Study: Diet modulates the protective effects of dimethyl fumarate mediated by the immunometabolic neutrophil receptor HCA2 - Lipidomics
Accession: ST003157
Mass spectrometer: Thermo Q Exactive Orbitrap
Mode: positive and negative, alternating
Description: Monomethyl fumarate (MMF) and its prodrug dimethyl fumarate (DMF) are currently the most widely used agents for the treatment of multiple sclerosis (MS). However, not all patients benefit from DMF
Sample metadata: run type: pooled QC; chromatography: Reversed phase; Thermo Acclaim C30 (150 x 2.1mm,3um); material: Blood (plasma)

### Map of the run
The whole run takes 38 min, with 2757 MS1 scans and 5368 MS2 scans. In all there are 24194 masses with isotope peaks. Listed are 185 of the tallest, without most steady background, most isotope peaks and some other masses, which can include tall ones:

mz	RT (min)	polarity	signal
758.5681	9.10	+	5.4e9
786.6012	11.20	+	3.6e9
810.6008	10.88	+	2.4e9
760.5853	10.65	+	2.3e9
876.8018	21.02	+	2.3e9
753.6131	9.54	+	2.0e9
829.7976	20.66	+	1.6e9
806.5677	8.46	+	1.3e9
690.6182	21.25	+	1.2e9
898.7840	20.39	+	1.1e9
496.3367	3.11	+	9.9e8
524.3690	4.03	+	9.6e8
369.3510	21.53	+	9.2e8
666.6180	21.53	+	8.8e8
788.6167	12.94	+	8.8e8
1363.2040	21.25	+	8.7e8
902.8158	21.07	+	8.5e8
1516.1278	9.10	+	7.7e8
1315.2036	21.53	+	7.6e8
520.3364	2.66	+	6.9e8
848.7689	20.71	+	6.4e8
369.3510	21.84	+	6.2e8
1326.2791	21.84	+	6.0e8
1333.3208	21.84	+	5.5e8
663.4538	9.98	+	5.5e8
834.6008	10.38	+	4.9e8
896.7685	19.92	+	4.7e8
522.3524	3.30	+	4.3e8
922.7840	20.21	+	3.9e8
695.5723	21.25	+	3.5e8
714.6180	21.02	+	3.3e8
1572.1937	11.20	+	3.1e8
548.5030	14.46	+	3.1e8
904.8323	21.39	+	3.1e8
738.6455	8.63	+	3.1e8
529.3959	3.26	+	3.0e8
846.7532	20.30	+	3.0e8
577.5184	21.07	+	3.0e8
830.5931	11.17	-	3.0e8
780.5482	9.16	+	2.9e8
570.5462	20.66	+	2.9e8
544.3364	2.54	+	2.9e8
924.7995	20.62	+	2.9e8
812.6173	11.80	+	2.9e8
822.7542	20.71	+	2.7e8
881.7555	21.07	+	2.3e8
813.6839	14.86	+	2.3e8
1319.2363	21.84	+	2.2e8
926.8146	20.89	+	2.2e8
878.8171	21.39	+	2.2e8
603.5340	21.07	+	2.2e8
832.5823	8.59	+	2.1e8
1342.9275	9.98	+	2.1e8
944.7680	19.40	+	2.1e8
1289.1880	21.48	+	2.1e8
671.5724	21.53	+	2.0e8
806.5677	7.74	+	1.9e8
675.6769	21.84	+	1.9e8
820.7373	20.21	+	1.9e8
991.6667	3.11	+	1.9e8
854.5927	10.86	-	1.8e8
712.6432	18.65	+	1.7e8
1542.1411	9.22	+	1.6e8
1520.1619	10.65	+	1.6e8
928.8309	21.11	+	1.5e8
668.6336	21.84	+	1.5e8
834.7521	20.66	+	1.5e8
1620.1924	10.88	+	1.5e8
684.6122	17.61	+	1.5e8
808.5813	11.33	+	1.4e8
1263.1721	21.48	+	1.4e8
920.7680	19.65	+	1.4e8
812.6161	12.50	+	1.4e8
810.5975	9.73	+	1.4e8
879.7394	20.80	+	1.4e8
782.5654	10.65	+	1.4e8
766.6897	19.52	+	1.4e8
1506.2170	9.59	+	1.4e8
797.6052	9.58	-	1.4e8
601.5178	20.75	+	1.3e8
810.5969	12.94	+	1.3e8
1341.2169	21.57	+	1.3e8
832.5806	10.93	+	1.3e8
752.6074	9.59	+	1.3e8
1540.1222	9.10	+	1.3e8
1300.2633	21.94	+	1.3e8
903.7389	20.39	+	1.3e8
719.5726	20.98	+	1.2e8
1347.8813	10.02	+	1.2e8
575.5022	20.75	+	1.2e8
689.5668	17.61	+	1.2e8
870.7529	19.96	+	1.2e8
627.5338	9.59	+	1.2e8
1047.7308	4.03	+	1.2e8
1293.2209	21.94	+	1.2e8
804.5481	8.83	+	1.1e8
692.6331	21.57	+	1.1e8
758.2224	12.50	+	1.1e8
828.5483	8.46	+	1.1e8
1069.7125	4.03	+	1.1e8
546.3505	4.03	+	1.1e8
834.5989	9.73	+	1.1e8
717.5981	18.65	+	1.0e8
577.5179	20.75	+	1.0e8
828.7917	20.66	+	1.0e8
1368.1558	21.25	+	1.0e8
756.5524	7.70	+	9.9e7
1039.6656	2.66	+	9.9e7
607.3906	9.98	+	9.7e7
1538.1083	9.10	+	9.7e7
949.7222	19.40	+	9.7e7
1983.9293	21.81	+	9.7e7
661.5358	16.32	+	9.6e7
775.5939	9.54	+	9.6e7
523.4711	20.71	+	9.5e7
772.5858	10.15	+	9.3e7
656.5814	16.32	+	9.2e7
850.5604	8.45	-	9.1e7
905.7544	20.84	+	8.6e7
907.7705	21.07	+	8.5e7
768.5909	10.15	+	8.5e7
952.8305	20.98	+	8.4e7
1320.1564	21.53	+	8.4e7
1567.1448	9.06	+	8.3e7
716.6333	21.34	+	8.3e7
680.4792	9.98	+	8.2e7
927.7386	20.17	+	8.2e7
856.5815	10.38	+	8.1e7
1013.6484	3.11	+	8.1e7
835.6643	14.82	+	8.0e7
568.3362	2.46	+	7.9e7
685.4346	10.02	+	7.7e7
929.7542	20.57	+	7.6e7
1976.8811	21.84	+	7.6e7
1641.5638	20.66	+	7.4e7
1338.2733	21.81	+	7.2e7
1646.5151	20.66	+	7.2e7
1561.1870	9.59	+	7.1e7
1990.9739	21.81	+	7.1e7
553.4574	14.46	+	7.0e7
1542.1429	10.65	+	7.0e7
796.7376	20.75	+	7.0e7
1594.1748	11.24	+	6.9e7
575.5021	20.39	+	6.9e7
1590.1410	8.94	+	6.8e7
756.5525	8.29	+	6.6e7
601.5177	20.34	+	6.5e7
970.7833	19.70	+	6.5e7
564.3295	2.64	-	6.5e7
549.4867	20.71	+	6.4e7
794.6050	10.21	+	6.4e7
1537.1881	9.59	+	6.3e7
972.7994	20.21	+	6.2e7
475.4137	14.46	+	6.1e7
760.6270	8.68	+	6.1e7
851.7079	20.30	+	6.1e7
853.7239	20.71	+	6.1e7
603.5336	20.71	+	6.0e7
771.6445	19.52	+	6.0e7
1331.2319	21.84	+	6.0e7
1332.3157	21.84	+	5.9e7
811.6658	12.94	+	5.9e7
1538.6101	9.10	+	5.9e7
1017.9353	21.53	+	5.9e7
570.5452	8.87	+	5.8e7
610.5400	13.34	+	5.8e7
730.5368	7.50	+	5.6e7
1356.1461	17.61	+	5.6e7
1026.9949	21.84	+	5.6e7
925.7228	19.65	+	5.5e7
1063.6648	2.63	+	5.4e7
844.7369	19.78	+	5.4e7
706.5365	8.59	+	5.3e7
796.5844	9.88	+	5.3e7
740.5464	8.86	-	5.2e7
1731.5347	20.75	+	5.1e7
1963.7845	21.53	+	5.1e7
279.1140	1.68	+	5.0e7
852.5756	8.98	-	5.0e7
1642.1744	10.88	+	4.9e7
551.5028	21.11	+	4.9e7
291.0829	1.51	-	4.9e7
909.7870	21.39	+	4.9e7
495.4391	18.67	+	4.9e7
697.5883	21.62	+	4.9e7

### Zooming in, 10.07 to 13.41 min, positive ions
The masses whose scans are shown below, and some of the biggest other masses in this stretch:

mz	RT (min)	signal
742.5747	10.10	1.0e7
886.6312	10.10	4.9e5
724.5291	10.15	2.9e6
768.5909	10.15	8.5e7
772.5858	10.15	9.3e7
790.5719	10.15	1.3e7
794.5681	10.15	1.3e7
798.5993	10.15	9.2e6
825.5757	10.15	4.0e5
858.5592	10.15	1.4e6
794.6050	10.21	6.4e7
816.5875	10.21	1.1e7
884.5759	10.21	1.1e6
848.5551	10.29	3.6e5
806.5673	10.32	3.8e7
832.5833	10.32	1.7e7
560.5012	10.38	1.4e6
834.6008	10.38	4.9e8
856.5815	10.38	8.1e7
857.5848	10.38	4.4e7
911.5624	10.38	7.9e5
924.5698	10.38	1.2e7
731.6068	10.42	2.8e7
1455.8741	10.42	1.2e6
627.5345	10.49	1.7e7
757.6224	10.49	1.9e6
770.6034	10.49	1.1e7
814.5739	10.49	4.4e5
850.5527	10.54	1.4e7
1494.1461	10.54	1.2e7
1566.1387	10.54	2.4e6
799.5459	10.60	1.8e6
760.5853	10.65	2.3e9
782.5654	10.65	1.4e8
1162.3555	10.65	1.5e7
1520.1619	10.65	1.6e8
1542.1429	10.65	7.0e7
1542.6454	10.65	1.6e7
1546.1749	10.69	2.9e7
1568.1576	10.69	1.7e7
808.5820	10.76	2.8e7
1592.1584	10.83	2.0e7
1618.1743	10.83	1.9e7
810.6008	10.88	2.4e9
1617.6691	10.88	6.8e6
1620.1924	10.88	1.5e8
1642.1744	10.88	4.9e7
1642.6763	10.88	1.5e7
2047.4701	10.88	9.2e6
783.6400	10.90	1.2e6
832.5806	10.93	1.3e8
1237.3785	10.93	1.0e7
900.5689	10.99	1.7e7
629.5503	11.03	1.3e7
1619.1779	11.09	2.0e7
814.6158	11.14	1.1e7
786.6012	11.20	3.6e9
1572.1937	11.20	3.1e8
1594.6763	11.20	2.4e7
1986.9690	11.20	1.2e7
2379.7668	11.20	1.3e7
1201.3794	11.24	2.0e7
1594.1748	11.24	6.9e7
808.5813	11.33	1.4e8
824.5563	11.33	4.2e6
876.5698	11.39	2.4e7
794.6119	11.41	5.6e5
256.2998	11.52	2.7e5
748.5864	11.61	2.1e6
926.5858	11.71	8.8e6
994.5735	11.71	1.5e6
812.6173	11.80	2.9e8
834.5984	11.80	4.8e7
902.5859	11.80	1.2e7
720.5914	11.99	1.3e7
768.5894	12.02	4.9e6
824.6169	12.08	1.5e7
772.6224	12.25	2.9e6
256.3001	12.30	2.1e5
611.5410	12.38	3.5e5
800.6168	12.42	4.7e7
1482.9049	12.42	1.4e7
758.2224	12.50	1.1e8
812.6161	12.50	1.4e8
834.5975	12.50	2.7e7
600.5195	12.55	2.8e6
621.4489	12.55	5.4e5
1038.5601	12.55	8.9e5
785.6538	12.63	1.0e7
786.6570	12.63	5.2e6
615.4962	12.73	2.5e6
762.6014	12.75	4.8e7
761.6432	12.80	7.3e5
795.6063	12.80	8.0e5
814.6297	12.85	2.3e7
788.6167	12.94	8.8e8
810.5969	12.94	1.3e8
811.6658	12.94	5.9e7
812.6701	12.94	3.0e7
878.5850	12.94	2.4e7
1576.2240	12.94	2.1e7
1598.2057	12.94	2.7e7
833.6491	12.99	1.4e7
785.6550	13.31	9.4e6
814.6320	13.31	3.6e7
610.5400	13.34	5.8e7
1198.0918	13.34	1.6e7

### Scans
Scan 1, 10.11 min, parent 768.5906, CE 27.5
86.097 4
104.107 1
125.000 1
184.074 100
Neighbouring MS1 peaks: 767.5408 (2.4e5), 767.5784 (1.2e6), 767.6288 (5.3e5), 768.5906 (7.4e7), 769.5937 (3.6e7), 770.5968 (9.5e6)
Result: [M+H]+ of PC O-36:4, C44H82NO7P. Confidence 0.93.
Annotated peaks:
m/z 184.074 C5H15NO4P+

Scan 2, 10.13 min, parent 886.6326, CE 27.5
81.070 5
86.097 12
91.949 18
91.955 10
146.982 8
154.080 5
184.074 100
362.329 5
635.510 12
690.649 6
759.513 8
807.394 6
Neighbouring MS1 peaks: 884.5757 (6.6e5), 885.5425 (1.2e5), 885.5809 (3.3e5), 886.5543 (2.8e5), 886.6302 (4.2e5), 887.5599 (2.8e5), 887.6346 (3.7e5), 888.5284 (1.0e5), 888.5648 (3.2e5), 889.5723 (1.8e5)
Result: C52H89NO8P+; most likely C52H88NO8P as [M+H]+. No structure assigned. Confidence 0.81. Class: Glycerophospholipids.
Annotated peaks:
m/z 81.070 C6H9+
m/z 86.097 C5H12N+
m/z 184.074 C5H15NO4P+
m/z 362.329 C20H44NO4+
m/z 635.510 C42H67O4+

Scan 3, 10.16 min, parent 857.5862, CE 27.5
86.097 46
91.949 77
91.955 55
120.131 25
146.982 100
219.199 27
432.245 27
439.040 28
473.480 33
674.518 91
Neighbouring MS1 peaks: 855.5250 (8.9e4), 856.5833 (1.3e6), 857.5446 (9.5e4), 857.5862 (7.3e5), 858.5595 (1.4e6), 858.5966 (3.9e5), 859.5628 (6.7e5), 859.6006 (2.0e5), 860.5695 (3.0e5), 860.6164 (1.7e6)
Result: Probably PC 40:6, C48H84NO8P, as [M+Na]+. The selected precursor is its M+1 isotope peak. Confidence 0.77.

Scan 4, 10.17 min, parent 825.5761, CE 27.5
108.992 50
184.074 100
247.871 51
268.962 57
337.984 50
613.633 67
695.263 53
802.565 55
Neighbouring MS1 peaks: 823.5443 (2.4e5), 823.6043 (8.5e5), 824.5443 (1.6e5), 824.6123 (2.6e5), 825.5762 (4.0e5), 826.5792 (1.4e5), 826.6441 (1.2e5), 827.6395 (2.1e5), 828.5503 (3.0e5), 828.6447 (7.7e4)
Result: Best ion formula, uncertain: C45H82N2O9P+. Confidence 0.59.
Annotated peaks:
m/z 184.074 C5H15NO4P+
m/z 613.633 C43H81O+

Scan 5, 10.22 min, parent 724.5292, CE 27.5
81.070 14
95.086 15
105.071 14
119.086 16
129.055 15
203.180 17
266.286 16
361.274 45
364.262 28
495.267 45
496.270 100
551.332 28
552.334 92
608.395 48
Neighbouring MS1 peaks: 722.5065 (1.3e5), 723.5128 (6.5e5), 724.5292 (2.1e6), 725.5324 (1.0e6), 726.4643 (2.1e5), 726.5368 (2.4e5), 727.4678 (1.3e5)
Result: Ion formula C41H75NO7P+; adduct and structure open. Some main peaks are unassigned, so the spectrum may be mixed.

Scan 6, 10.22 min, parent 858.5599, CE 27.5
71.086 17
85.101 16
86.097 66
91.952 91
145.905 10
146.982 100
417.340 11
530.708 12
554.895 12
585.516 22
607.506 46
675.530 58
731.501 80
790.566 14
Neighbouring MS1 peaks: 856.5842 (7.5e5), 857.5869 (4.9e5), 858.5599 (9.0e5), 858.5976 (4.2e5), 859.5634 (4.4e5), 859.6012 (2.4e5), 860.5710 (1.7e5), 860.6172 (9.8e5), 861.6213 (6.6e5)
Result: No confident match or formula.

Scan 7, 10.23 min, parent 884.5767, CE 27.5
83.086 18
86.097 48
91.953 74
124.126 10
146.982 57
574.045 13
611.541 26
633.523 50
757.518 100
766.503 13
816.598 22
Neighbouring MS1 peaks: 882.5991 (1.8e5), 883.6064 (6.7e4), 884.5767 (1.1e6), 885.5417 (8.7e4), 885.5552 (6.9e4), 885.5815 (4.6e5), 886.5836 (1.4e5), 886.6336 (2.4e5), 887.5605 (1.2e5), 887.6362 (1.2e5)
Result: No confident match or formula.

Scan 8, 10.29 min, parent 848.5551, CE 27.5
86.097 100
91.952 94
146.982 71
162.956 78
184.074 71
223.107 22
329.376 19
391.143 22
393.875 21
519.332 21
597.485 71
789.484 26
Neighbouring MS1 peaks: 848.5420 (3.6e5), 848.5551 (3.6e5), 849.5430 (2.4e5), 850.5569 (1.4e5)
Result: Probably PC 38:4, C46H84NO8P, as [M+K]+. This ion alone may not settle the call. Confidence 0.88.
Annotated peaks:
m/z 86.097 C5H12N+
m/z 162.956 C2H5KO4P+
m/z 391.143 C19H29KO4P+
m/z 789.484 C43H75KO8P+

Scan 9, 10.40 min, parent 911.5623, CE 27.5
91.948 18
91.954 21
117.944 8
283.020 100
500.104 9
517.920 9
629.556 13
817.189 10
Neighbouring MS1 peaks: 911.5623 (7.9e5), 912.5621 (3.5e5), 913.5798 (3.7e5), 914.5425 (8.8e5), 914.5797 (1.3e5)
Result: C47H85NaO13P+; most likely C47H85O13P as [M+Na]+. No structure assigned. Confidence 0.84. Class: Glycerophospholipids.
Annotated peaks:
m/z 283.020 C6H13NaO9P+
m/z 629.556 C41H73O4+

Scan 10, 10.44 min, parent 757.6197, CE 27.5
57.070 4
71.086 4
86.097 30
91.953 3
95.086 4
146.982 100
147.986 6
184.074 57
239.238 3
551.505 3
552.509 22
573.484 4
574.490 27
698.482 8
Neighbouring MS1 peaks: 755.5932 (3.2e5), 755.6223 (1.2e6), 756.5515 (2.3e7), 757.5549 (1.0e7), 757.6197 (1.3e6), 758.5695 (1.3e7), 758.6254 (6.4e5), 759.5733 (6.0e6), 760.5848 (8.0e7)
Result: Ion formula C43H86N2O6P+; adduct and structure open. The spectrum may be mixed.

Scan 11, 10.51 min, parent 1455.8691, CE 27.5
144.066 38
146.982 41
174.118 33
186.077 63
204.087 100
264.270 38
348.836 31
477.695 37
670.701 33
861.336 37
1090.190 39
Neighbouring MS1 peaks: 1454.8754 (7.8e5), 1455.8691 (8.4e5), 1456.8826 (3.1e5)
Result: Best ion formula, uncertain: C71H128N3O27+. The selected precursor is its M+1 isotope peak.

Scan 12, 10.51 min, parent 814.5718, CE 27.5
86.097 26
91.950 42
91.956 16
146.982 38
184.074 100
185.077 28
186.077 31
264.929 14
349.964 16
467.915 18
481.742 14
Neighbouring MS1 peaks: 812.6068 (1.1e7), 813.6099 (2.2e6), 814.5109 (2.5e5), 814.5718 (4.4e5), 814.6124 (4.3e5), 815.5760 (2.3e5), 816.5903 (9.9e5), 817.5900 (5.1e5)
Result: Ion formula C46H82NNaO7P+; adduct and structure open. This ion alone may not settle the call. The spectrum may be mixed.

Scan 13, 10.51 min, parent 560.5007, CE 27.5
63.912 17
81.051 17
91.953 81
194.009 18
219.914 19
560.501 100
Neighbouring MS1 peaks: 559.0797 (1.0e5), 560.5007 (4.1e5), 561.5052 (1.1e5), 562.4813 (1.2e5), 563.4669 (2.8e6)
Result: Reads as inorganic or metal-containing ion. Confidence 0.65.

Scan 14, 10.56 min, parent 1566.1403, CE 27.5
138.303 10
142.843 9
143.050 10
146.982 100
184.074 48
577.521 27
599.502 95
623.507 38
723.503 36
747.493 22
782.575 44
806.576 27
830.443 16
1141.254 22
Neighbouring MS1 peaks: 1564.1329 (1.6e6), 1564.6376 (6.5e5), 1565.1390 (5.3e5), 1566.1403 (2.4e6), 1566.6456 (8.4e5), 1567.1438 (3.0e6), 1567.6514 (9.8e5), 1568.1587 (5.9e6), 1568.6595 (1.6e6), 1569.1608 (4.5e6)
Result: Ion formula C86H164N2NaO16P2+; adduct and structure open. This ion alone may not settle the call. Some main peaks are unassigned, so the spectrum may be mixed.

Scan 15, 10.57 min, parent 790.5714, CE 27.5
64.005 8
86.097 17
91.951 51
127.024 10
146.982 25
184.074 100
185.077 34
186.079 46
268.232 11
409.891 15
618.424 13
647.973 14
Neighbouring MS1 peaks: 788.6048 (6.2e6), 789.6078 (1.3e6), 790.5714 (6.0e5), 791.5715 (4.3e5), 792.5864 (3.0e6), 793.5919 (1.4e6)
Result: This mass peaks at the same time as that of scan 1, and together they fit one molecule, C44H82NO7P, as [M+H]+ there and [M+Na]+ here. So this ion is probably C44H82NNaO7P+.
Annotated peaks:
m/z 86.097 C5H12N+
m/z 146.982 C2H5NaO4P+
m/z 618.424 C34H62NNaO5P+

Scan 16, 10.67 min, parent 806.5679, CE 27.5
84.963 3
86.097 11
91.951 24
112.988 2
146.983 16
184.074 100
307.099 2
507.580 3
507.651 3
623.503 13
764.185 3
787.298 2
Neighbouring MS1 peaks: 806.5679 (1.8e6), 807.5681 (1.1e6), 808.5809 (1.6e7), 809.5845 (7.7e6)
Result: C46H81NO8P+; most likely C46H80NO8P as [M+H]+. No structure assigned. Confidence 0.90. Class: Glycerophospholipids.
Annotated peaks:
m/z 86.097 C5H12N+
m/z 184.074 C5H15NO4P+

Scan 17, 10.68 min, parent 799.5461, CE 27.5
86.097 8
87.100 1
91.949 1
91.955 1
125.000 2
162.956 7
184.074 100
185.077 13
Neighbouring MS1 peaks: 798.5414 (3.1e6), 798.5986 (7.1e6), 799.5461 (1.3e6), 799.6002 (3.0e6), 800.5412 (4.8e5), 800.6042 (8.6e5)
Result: Tentatively the lipid PC O-34:2;O (C42H82NO8P, [M+K]+). The selected precursor is its M+1 isotope peak. Confidence 0.51. The spectrum may be mixed.

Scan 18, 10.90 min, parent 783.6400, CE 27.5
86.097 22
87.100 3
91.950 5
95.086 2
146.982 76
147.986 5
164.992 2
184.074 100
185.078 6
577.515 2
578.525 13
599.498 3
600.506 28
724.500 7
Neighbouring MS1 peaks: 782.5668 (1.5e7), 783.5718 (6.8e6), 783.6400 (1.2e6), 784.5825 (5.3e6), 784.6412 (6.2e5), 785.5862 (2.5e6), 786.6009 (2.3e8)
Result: C45H88N2O6P+; most likely C45H87N2O6P as [M+H]+. No structure assigned. Confidence 0.91. Class: Sphingolipids. This scan alone may not settle the call. The spectrum may be mixed.
Annotated peaks:
m/z 86.097 C5H12N+
m/z 184.074 C5H15NO4P+
m/z 578.525 C33H73NO4P+

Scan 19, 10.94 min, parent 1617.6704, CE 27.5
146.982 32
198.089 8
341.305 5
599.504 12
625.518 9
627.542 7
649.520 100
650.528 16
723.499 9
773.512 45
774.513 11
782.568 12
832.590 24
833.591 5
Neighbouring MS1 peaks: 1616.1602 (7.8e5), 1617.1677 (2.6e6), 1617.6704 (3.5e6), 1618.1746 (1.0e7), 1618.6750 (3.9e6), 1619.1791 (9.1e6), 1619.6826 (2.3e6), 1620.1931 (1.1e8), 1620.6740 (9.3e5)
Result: Reads as multiply charged ion. This ion alone may not settle the call. Confidence 0.90.

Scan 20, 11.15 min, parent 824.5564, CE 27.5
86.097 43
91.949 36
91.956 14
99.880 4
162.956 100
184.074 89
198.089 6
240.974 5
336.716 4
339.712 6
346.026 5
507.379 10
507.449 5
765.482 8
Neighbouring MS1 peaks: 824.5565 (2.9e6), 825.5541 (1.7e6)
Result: Probably PC 36:2, C44H84NO8P, as [M+K]+. This ion alone may not settle the call. Confidence 0.89.
Annotated peaks:
m/z 86.097 C5H12N+
m/z 162.956 C2H5KO4P+
m/z 765.482 C41H75KO8P+

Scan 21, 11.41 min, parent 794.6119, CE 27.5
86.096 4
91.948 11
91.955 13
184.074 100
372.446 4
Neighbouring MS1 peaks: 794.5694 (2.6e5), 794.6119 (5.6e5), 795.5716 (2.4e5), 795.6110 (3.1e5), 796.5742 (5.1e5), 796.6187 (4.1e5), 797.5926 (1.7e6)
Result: C46H85NO7P+; most likely C46H84NO7P as [M+H]+. No structure assigned. Confidence 0.87. Class: Glycerophospholipids.
Annotated peaks:
m/z 184.074 C5H15NO4P+

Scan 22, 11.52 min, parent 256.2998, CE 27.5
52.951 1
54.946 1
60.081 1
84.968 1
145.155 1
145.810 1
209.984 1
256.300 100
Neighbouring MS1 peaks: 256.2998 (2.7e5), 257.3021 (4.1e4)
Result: Ion formula C17H38N+; adduct and structure open.

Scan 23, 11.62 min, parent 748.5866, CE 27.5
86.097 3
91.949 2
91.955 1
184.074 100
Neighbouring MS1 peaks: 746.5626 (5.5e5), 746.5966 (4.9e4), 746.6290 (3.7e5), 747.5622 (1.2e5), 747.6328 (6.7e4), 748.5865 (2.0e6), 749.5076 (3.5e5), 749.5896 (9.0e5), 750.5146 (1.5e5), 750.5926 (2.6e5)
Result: Probably PC 33:0, C41H82NO8P, as [M+H]+. This scan alone may not settle the call. Confidence 0.88.
Annotated peaks:
m/z 184.074 C5H15NO4P+

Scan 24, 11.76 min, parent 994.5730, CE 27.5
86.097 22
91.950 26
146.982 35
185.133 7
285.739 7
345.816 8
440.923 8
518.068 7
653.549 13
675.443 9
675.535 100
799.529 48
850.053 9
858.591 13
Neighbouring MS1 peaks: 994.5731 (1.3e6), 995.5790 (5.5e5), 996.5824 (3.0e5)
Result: Unknown.

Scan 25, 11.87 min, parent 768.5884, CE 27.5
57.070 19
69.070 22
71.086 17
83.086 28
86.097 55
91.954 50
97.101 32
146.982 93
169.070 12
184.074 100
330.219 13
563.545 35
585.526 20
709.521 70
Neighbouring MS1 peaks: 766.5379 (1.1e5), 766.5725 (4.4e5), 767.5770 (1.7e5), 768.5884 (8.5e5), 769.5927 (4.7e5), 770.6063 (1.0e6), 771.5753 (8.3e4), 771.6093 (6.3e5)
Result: Best ion formula, uncertain: C42H84NNaO7P+. Confidence 0.85. Class: Glycerophospholipids.
Annotated peaks:
m/z 57.070 C4H9+
m/z 69.070 C5H9+
m/z 71.086 C5H11+
m/z 83.086 C6H11+
m/z 86.097 C5H12N+
m/z 97.101 C7H13+
m/z 146.982 C2H5NaO4P+
m/z 709.521 C39H75NaO7P+

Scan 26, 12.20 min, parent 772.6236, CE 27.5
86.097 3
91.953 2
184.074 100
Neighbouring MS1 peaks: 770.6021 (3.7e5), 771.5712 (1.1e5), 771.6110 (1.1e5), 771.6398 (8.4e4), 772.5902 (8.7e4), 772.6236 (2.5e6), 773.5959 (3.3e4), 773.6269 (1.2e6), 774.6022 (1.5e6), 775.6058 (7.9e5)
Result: C44H87NO7P+; most likely C44H86NO7P as [M+H]+. No structure assigned. Confidence 0.83. Class: Glycerophospholipids.
Annotated peaks:
m/z 184.074 C5H15NO4P+

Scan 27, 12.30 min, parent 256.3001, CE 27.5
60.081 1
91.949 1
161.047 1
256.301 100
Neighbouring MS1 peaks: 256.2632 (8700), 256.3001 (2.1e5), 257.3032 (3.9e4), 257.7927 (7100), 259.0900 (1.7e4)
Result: Best ion formula, uncertain: C17H38N+.

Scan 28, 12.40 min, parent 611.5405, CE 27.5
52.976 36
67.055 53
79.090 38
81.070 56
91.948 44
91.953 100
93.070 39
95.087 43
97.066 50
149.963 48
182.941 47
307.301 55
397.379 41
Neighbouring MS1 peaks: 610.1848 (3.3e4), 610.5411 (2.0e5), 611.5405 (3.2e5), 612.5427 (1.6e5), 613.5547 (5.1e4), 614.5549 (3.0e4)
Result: Best ion formula, uncertain: C39H72NaO3+. This ion alone may not settle the call. Confidence 0.76.
Annotated peaks:
m/z 67.055 C5H7+
m/z 81.070 C6H9+
m/z 93.070 C7H9+
m/z 95.087 C7H11+
m/z 97.066 C6H9O+
m/z 307.301 C21H39O+

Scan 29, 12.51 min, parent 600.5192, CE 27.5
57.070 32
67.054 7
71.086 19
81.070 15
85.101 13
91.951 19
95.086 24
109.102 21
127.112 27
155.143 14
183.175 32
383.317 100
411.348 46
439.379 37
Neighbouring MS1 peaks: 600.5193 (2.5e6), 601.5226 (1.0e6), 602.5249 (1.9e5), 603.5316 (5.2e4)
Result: Lipid: TG 32:0 (C35H66O6, [M+NH4]+).
Annotated peaks:
m/z 57.070 C4H9+
m/z 67.054 C5H7+
m/z 71.086 C5H11+
m/z 81.070 C6H9+
m/z 85.101 C6H13+
m/z 95.086 C7H11+
m/z 109.102 C8H13+
m/z 127.112 C8H15O+
m/z 155.143 C10H19O+
m/z 183.175 C12H23O+
m/z 383.317 C23H43O4+
m/z 411.348 C25H47O4+
m/z 439.379 C27H51O4+

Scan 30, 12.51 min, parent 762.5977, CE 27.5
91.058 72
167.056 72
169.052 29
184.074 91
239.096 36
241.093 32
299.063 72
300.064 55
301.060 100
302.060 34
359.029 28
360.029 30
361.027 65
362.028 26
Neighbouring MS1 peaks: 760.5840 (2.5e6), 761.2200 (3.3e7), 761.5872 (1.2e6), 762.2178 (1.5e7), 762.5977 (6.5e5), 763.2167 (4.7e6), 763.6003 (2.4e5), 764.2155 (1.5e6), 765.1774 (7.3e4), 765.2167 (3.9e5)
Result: Ion formula C42H85NO8P+; adduct and structure open. This scan alone may not settle the call. The spectrum may be mixed.

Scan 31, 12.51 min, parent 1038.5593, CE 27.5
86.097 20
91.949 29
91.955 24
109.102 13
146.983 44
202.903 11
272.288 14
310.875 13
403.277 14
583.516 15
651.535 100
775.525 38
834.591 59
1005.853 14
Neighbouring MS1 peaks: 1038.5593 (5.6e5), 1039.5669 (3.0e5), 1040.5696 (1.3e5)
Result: Unknown.

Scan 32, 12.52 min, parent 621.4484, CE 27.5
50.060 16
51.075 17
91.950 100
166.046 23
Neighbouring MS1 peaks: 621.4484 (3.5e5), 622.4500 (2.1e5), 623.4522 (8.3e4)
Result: Elutes with scan 29, and together they fit one molecule, C35H66O6, as [M+NH4]+ there and [M+K]+ here. The ion is then C35H66KO6+.

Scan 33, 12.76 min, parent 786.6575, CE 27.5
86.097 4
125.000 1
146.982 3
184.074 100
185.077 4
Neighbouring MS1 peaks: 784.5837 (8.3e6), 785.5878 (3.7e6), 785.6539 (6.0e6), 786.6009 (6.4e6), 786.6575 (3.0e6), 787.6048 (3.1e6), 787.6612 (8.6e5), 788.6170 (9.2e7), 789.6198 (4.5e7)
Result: Probably SM 40:2;O2, C45H89N2O6P, as [M+H]+. The selected precursor is its M+1 isotope peak. Confidence 0.83. The spectrum may be mixed.

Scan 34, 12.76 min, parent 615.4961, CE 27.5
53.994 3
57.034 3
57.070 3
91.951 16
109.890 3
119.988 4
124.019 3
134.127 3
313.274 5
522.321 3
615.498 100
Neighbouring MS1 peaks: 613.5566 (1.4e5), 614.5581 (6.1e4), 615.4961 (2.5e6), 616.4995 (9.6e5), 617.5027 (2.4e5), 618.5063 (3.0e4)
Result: Unknown.

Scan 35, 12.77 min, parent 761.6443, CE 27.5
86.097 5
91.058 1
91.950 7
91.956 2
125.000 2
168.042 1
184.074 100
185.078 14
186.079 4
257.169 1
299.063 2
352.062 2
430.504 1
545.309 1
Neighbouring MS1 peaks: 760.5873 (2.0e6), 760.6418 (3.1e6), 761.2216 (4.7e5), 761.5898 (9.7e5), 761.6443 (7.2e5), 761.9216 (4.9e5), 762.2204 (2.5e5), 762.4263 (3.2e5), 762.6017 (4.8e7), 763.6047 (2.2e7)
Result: Probably SM 38:1;O2, C43H87N2O6P, as [M+H]+. The selected precursor is its M+2 isotope peak. Confidence 0.71. The spectrum may be mixed.

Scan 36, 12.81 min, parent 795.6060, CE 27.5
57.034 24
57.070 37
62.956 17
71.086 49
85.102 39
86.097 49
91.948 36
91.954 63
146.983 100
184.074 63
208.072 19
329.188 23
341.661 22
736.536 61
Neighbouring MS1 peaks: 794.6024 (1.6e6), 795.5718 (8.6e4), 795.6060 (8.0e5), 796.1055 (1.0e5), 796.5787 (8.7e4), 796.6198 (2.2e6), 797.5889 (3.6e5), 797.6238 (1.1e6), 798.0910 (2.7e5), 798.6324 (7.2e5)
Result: Tentatively the lipid PC O-36:2 (C44H86NO7P, [M+Na]+). The selected precursor is its M+1 isotope peak. Confidence 0.56.

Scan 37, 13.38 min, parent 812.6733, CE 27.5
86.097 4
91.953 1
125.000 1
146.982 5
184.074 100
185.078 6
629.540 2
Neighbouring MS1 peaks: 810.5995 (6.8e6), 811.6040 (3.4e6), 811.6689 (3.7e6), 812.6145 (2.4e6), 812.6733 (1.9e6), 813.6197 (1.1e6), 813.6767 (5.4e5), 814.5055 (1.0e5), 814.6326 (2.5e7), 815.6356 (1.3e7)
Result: Probably SM 42:3;O2, C47H91N2O6P, as [M+H]+. The selected precursor is its M+1 isotope peak. Confidence 0.89. The spectrum may be mixed.

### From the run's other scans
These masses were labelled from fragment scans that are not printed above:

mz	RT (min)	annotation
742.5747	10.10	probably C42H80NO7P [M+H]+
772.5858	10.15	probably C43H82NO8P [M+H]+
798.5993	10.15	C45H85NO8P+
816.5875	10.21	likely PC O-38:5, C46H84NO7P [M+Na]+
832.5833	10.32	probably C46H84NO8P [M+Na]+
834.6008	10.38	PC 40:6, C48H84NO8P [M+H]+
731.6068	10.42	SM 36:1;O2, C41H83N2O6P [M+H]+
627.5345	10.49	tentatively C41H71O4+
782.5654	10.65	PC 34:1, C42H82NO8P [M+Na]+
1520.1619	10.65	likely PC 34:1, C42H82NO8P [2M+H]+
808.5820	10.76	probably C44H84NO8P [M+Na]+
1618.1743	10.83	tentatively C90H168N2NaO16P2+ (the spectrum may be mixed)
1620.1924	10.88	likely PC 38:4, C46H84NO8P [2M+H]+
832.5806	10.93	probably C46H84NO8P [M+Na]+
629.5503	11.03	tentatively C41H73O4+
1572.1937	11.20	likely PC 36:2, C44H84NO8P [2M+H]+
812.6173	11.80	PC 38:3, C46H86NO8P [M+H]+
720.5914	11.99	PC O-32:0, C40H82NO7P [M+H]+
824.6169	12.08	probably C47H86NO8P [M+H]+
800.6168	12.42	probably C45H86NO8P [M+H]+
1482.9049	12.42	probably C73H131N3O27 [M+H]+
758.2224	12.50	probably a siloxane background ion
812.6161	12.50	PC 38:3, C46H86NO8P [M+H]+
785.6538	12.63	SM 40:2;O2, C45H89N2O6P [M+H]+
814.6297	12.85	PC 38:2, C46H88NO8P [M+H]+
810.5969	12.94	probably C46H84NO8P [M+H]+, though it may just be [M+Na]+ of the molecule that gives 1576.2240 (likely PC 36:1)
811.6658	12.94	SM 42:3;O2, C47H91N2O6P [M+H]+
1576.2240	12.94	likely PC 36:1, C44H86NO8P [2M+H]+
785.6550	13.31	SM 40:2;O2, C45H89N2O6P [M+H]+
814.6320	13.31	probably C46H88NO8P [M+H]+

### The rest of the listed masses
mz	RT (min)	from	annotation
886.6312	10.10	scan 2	probably C52H88NO8P [M+H]+
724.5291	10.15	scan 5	probably C41H75NO7P+ (the spectrum may be mixed)
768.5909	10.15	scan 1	PC O-36:4, C44H82NO7P [M+H]+
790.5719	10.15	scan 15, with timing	probably [M+Na]+ of the molecule that gives 768.5909 (PC O-36:4)
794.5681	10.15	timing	probably [M+Na]+ of the molecule that gives 772.5858 (C43H82NO8P)
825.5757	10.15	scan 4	tentatively C45H82N2O9P+
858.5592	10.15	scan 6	unassigned
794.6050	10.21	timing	probably [M+H]+ of the molecule that gives 816.5875 (likely PC O-38:5)
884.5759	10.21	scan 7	unassigned
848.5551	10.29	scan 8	likely PC 38:4, C46H84NO8P [M+K]+
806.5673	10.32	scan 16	probably C46H80NO8P [M+H]+
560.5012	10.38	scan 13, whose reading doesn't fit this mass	unassigned
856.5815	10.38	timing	probably [M+Na]+ of the molecule that gives 834.6008 (PC 40:6)
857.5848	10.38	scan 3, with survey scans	probably an isotope peak of 856.5815
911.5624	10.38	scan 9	probably C47H85O13P [M+Na]+
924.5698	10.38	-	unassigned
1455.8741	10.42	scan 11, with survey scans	probably an isotope peak of 1454.8727
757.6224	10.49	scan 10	probably C43H86N2O6P+ (the spectrum may be mixed)
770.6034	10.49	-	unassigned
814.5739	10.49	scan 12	probably C46H82NNaO7P+ (the spectrum may be mixed)
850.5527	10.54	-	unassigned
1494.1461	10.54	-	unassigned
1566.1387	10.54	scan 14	probably C86H164N2NaO16P2+ (the spectrum may be mixed)
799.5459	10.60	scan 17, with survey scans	probably an isotope peak of 798.5412
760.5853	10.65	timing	probably [M+H]+ of the molecule that gives 782.5654 (PC 34:1)
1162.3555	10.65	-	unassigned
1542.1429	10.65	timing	probably [2M+Na]+ of the molecule that gives 782.5654 (PC 34:1)
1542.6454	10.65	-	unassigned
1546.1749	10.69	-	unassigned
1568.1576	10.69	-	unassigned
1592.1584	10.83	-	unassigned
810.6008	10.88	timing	probably [M+H]+ of the molecule that gives 1620.1924 (likely PC 38:4)
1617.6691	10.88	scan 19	probably a multiply charged ion
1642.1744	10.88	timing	probably [2M+Na]+ of the molecule that gives 1620.1924 (likely PC 38:4)
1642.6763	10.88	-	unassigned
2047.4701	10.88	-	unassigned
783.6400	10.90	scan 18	probably C45H87N2O6P [M+H]+ (the spectrum may be mixed)
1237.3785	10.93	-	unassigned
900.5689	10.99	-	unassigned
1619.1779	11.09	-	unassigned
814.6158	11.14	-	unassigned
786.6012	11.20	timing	probably [M+H]+ of the molecule that gives 1572.1937 (likely PC 36:2)
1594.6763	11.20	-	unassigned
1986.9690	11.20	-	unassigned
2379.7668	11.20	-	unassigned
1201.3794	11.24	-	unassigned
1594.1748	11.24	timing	probably [2M+Na]+ of the molecule that gives 824.5563 (likely PC 36:2)
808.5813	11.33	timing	probably [M+Na]+ of the molecule that gives 824.5563 (likely PC 36:2)
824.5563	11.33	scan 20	likely PC 36:2, C44H84NO8P [M+K]+
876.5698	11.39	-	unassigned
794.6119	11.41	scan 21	probably C46H84NO7P [M+H]+
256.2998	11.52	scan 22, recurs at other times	probably C17H38N+ (perhaps background, or a peak's tail)
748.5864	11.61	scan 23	likely PC 33:0, C41H82NO8P [M+H]+
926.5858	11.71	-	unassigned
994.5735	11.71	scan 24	unassigned
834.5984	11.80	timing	probably [M+Na]+ of the molecule that gives 812.6173 (PC 38:3)
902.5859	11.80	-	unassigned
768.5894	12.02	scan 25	tentatively C42H84NNaO7P+
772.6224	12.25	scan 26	probably C44H86NO7P [M+H]+
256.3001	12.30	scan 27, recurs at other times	tentatively C17H38N+ (perhaps background, or a peak's tail)
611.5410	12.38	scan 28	tentatively C39H72NaO3+
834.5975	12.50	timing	probably [M+Na]+ of the molecule that gives 812.6161 (PC 38:3)
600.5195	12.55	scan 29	TG 32:0, C35H66O6 [M+NH4]+
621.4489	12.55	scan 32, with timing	probably [M+K]+ of the molecule that gives 600.5195 (TG 32:0)
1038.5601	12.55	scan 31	unassigned
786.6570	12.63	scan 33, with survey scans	probably an isotope peak of 785.6538
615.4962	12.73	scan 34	unassigned
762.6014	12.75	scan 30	probably C42H85NO8P+ (the spectrum may be mixed)
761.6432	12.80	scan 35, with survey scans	probably an isotope peak of 759.6382
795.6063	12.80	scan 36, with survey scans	probably an isotope peak of 794.6019
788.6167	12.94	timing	probably [M+H]+ of the molecule that gives 1576.2240 (likely PC 36:1)
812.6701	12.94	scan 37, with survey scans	probably an isotope peak of 811.6658
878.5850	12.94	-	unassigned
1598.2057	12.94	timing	probably [2M+Na]+ of the molecule that gives 1576.2240 (likely PC 36:1)
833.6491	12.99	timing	probably [M+Na]+ of the molecule that gives 811.6658 (SM 42:3;O2)
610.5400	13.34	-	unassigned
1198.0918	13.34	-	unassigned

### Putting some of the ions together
- At 10.15 min, 2 masses probably come from one molecule, PC O-36:4 (C44H82NO7P): 768.5909 [M+H]+ and 790.5719 [M+Na]+.
- At 10.15 min, 2 masses probably come from one molecule, C43H82NO8P: 772.5858 [M+H]+ and 794.5681 [M+Na]+.
- At 10.21 min, 2 masses probably come from one molecule, likely PC O-38:5 (C46H84NO7P): 816.5875 [M+Na]+ and 794.6050 [M+H]+.
- At 10.38 min, 2 masses probably come from one molecule, PC 40:6 (C48H84NO8P): 834.6008 [M+H]+ and 856.5815 [M+Na]+.
- At 10.65 min, 3 masses probably come from one molecule, PC 34:1 (C42H82NO8P): 782.5654 [M+Na]+, 760.5853 [M+H]+ and 1542.1429 [2M+Na]+.
- At 10.88 min, 3 masses probably come from one molecule, likely PC 38:4 (C46H84NO8P): 1620.1924 [2M+H]+, 810.6008 [M+H]+ and 1642.1744 [2M+Na]+.
- At 11.20 min, 2 masses probably come from one molecule, likely PC 36:2 (C44H84NO8P): 1572.1937 [2M+H]+ and 786.6012 [M+H]+.
- At 11.33 min, 3 masses probably come from one molecule, likely PC 36:2 (C44H84NO8P): 824.5563 [M+K]+, 808.5813 [M+Na]+ and 1594.1748 [2M+Na]+.
- At 11.80 min, 2 masses probably come from one molecule, PC 38:3 (C46H86NO8P): 812.6173 [M+H]+ and 834.5984 [M+Na]+.
- At 12.50 min, 2 masses probably come from one molecule, PC 38:3 (C46H86NO8P): 812.6161 [M+H]+ and 834.5975 [M+Na]+.
- At 12.55 min, 2 masses probably come from one molecule, TG 32:0 (C35H66O6): 600.5195 [M+NH4]+ and 621.4489 [M+K]+.
- At 12.94 min, 2 masses probably come from one molecule, SM 42:3;O2 (C47H91N2O6P): 811.6658 [M+H]+ and 833.6491 [M+Na]+.
- At 12.94 min, 3 masses probably come from one molecule, likely PC 36:1 (C44H86NO8P): 1576.2240 [2M+H]+, 788.6167 [M+H]+ and 1598.2057 [2M+Na]+.